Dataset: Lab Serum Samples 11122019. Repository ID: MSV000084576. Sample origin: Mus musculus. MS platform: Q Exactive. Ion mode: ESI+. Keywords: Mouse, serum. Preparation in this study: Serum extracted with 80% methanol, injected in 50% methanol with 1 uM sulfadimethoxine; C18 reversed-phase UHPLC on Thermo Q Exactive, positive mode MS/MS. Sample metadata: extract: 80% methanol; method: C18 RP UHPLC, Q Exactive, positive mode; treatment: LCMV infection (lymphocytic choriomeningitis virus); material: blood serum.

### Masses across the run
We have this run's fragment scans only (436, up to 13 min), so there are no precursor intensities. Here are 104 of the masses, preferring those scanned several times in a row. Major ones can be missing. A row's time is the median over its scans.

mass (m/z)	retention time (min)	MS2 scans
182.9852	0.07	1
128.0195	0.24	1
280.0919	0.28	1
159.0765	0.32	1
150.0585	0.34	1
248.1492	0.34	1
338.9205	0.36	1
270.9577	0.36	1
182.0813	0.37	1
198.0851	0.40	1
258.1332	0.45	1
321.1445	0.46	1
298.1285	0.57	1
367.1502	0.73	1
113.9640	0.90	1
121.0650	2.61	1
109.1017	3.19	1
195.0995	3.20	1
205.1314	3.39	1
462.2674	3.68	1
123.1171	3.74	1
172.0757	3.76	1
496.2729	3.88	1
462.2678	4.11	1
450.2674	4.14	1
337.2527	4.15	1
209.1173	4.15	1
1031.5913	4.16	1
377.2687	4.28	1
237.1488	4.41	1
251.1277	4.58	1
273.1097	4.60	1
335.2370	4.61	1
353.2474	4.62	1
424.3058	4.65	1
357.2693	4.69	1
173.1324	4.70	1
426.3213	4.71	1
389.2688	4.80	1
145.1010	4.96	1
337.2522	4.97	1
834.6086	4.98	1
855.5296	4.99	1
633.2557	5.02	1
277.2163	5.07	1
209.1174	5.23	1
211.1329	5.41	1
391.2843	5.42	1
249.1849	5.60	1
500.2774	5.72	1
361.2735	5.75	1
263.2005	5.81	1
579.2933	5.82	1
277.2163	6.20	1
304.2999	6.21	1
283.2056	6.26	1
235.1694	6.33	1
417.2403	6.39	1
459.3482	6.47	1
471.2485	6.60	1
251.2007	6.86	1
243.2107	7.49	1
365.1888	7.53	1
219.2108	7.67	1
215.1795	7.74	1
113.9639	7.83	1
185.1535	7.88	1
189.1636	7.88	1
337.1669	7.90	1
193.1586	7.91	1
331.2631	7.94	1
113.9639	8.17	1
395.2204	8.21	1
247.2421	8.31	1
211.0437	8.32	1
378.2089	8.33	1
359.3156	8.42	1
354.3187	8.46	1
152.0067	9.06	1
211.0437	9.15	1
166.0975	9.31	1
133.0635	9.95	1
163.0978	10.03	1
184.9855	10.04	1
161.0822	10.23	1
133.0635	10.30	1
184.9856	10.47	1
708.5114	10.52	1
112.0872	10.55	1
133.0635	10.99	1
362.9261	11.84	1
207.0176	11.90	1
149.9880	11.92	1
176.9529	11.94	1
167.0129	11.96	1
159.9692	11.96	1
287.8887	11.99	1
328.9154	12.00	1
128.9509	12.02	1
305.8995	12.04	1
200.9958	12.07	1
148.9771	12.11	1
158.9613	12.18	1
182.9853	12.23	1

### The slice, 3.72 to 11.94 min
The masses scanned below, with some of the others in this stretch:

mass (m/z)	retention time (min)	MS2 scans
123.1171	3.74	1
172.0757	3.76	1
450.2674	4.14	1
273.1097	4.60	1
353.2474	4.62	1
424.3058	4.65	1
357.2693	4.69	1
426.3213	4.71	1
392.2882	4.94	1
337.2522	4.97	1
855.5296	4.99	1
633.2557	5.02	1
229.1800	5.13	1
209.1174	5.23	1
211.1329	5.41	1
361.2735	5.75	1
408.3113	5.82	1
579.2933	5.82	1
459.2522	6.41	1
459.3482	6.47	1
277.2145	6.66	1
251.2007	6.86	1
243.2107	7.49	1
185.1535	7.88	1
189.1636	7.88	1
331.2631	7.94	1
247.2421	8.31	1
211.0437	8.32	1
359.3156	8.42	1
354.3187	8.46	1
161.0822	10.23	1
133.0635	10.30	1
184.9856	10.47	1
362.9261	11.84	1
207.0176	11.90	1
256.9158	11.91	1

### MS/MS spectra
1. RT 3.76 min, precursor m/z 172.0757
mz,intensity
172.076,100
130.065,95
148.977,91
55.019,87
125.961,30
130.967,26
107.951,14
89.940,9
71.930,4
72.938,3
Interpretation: Tentatively Indole-3-propionic acid, O=C(O)CCc1c[nH]c2ccccc12 (C11H11NO2, [M+H-H2O]+).
Chance of each structure for C11H11NO2 [M+H-H2O]+: Indole-3-propionic acid, O=C(O)CCc1c[nH]c2ccccc12 (0.55); not listed (0.45)
Peak formulas, by exact mass: 172.076 = precursor; 130.065 = C9H8N+ (C2H2O lost); 55.019 = C3H3O+

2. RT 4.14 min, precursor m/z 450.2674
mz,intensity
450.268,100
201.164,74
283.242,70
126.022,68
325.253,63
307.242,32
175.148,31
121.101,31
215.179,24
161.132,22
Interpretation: [M+H-2H2O]+ of C25H43NO6S; a weak lead is CC(CC(=O)NCCS(=O)(=O)O)C1CCC2C3C(O)CC4CC(O)CCC4(C)C3CCC12C or something close to it. Likely class: Steroids and steroid derivatives.
Peak formulas, by exact mass: 450.268 = precursor; 325.253 = C23H33O+; 307.242 = C23H31+; 215.179 = C16H23+; 201.164 = C15H21+; 175.148 = C13H19+; 161.132 = C12H17+; 126.022 = C2H8NO3S+; 121.101 = C9H13+

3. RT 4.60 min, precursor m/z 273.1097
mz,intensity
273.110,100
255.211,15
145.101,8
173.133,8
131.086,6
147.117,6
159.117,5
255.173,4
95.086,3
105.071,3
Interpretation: Ion formula C14H18NaO4+; adduct and structure open. This ion alone may not settle the call.
Peak formulas, by exact mass: 273.110 = precursor; 159.117 = C12H15+; 147.117 = C11H15+; 145.101 = C11H13+; 131.086 = C10H11+; 105.071 = C8H9+; 95.086 = C7H11+

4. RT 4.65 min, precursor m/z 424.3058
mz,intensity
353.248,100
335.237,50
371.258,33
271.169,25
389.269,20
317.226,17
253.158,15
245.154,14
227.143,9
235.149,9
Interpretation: Tentatively 7-Ketodeoxycholic acid, CC(CCC(=O)O)C1CCC2C3C(=O)CC4CC(O)CCC4(C)C3CC(O)C12C (C24H38O5, [M+NH4]+).

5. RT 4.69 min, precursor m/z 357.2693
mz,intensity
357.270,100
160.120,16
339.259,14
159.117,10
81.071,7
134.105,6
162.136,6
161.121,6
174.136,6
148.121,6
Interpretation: Mass differences fit H2O to 339.259. Low-mass fragments fit 81.071 C6H9+. No formula scored well. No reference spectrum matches.

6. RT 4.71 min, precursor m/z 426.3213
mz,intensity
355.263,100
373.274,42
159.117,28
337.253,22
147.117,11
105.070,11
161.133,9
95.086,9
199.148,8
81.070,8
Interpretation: [M+NH4]+ of C24H40O5, probably Muricholic acid, CC(CCC(=O)O)C1CCC2C3C(O)C(O)C4CC(O)CCC4(C)C3CCC12C.
Chance of each structure for C24H40O5 [M+NH4]+: Muricholic acid, CC(CCC(=O)O)C1CCC2C3C(O)C(O)C4CC(O)CCC4(C)C3CCC12C (0.72); CC(CCC(=O)O)C1CCC2C3C(O)CC4CC(O)CCC4(C)C3C(O)CC12C (0.05); not listed (0.23)
Peak formulas, by exact mass: 373.274 = C24H37O3+ (2 H2O + NH3 lost); 355.263 = C24H35O2+; 337.253 = C24H33O+; 199.148 = C15H19+; 161.133 = C12H17+; 159.117 = C12H15+; 147.117 = C11H15+; 105.070 = C8H9+; 95.086 = C7H11+; 81.070 = C6H9+

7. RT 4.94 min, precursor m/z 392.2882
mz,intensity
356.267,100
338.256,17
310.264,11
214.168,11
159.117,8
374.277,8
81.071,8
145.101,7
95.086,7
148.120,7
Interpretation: Mass differences fit 3 H2O to 338.256. Low-mass fragments fit 159.117 C12H15+, 145.101 C11H13+, 95.086 C7H11+. No formula scored well. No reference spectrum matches.

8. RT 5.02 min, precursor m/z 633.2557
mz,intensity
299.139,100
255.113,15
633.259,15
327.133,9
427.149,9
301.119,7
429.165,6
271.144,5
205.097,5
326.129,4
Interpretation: Tentative composition C33H37N4O9+.
Peak formulas, by exact mass: 633.259 = precursor; 326.129 = C21H16N3O+; 301.119 = C16H17N2O4+; 299.139 = C17H19N2O3+; 255.113 = C15H15N2O2+; 205.097 = C11H13N2O2+

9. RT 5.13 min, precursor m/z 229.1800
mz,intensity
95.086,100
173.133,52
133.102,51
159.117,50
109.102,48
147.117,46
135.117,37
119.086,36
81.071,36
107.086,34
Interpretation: Likely formula C13H24O3 ([M+H]+, ion C13H25O3+).
Chance of each structure for C13H24O3 [M+H]+: [(Z)-4-hydroxybut-2-enyl] nonanoate, CCCCCCCCC(=O)OCC=CCO (0.12); 12-keto tridecanoic acid, CC(=O)CCCCCCCCCCC(=O)O (0.04); not listed (0.84)
Peak formulas, by exact mass: 159.117 = C12H15+; 147.117 = C11H15+; 135.117 = C10H15+; 133.102 = C10H13+; 119.086 = C9H11+; 109.102 = C8H13+; 107.086 = C8H11+; 95.086 = C7H11+; 81.071 = C6H9+

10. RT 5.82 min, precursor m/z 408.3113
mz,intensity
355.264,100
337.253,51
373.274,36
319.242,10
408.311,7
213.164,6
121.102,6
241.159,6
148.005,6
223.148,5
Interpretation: Likely formula C24H38O4 ([M+NH4]+, ion C24H42NO4+).
Chance of each structure for C24H38O4 [M+NH4]+: 12alpha-hydroxy-3-oxo-5beta-cholan-24-oate, CC(CCC(=O)O)C1CCC2C3CCC4CC(=O)CCC4(C)C3CC(O)C12C (0.28); 7alpha-hydroxy-3-oxo-5beta-cholan-24-oate, CC(CCC(=O)O)C1CCC2C3C(O)CC4CC(=O)CCC4(C)C3CCC12C (0.21); CC(CCC(=O)O)C1CCC2C3CC(=O)C4CC(O)CCC4(C)C3CCC12C (0.03); not listed (0.48)
Peak formulas, by exact mass: 408.311 = precursor; 373.274 = C24H37O3+ (H2O + NH3 lost); 355.264 = C24H35O2+ (2 H2O + NH3 lost); 337.253 = C24H33O+; 319.242 = C24H31+; 223.148 = C17H19+; 213.164 = C16H21+; 121.102 = C9H13+

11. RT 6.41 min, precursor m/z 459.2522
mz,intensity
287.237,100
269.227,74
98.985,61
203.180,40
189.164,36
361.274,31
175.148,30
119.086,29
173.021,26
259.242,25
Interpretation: A weak lead: LPA 20:4, C23H39O7P, [M+H]+.
Peak formulas, by exact mass: 361.274 = C23H37O3+ (H3PO4 lost); 287.237 = C20H31O+; 269.227 = C20H29+; 259.242 = C19H31+; 203.180 = C15H23+; 189.164 = C14H21+; 175.148 = C13H19+; 173.021 = C3H10O6P+; 119.086 = C9H11+; 98.985 = H4O4P+

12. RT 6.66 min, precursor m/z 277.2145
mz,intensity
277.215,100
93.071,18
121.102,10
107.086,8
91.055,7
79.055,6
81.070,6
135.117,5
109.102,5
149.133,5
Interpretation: Tentative composition C16H30NaO2+. This ion alone may not settle the call.
Peak formulas, by exact mass: 277.215 = precursor; 149.133 = C11H17+; 135.117 = C10H15+; 121.102 = C9H13+; 109.102 = C8H13+; 107.086 = C8H11+; 93.071 = C7H9+; 91.055 = C7H7+; 81.070 = C6H9+; 79.055 = C6H7+

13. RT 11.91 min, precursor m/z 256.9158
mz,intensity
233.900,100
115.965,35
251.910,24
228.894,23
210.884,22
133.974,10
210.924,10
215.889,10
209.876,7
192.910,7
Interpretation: Reads as inorganic or metal-containing ion.

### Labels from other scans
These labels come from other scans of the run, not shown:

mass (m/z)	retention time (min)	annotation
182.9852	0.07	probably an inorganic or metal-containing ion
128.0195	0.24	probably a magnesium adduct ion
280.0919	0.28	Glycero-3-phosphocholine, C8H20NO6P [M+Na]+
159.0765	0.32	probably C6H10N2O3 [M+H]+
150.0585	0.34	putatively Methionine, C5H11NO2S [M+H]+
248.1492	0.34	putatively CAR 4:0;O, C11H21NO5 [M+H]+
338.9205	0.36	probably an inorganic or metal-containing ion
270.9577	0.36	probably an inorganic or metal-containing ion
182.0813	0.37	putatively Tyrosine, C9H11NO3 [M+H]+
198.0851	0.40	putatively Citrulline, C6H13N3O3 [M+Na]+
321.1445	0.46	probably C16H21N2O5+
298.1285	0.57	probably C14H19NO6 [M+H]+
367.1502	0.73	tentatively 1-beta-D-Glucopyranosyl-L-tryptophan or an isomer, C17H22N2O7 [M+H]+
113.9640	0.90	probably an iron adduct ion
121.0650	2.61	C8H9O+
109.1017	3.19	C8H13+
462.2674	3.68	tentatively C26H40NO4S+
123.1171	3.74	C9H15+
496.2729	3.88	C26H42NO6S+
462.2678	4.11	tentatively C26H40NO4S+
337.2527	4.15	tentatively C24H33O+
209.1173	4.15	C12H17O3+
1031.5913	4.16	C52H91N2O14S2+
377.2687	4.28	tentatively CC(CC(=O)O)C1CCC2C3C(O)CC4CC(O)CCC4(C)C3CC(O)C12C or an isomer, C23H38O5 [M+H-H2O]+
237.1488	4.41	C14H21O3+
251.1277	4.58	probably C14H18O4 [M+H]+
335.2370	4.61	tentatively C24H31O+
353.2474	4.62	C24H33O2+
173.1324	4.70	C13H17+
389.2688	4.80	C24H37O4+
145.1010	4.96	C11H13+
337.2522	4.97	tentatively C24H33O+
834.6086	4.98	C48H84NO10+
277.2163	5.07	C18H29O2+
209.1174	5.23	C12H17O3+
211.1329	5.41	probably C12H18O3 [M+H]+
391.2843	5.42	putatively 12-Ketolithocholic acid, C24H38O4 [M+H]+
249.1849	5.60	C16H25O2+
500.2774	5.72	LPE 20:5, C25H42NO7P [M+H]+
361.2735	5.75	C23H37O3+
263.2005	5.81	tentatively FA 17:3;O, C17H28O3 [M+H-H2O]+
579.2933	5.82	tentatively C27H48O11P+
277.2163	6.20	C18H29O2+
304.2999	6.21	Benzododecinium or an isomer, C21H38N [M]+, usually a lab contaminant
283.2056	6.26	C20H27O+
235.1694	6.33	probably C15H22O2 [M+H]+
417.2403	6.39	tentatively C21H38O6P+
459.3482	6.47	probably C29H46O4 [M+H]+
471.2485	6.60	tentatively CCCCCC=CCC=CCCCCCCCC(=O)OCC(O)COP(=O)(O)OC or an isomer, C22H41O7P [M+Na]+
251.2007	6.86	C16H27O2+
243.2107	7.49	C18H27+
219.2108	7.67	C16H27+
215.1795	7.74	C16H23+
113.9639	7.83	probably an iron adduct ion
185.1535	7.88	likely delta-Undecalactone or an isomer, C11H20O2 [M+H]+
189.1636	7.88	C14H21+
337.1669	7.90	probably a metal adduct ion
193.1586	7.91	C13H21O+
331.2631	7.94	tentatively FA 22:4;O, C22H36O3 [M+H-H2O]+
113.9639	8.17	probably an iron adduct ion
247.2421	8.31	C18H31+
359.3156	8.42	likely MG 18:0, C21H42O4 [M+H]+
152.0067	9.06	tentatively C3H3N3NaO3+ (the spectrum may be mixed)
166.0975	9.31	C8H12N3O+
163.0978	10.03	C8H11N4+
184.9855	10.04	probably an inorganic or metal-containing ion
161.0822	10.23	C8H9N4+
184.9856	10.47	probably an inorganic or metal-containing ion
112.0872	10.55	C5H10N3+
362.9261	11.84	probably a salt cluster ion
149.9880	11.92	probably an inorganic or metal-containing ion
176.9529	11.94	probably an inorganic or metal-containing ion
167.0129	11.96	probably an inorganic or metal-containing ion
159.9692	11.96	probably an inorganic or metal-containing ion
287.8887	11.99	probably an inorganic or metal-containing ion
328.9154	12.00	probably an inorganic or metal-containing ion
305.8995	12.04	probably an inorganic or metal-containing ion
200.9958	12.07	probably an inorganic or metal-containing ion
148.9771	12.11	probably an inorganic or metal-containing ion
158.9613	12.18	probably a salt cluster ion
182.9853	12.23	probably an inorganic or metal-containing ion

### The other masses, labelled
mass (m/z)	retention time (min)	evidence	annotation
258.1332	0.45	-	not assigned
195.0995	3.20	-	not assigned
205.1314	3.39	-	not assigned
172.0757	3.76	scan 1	tentatively Indole-3-propionic acid, C11H11NO2 [M+H-H2O]+
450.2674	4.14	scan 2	tentatively CC(CC(=O)NCCS(=O)(=O)O)C1CCC2C3C(O)CC4CC(O)CCC4(C)C3CCC12C or an isomer, C25H43NO6S [M+H-2H2O]+
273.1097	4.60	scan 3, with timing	probably [M+Na]+ of the molecule that gives 251.1277 (C14H18O4)
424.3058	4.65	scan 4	tentatively 7-Ketodeoxycholic acid, C24H38O5 [M+NH4]+
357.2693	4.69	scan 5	not assigned
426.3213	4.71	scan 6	likely Muricholic acid, C24H40O5 [M+NH4]+
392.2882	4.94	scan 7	not assigned
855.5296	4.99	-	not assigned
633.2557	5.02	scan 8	tentatively C33H37N4O9+
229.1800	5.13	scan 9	probably C13H24O3 [M+H]+
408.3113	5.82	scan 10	probably C24H38O4 [M+NH4]+
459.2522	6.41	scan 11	tentatively LPA 20:4, C23H39O7P [M+H]+
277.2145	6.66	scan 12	tentatively C16H30NaO2+
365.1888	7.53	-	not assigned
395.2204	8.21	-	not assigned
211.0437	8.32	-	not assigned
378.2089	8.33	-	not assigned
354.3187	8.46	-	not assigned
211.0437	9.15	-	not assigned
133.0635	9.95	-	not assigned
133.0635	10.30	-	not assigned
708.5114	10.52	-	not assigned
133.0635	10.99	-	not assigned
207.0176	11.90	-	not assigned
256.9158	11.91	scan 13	probably an inorganic or metal-containing ion
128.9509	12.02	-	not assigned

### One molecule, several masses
- At 4.58 min, 2 masses probably come from one molecule, C14H18O4: 251.1277 [M+H]+ and 273.1097 [M+Na]+.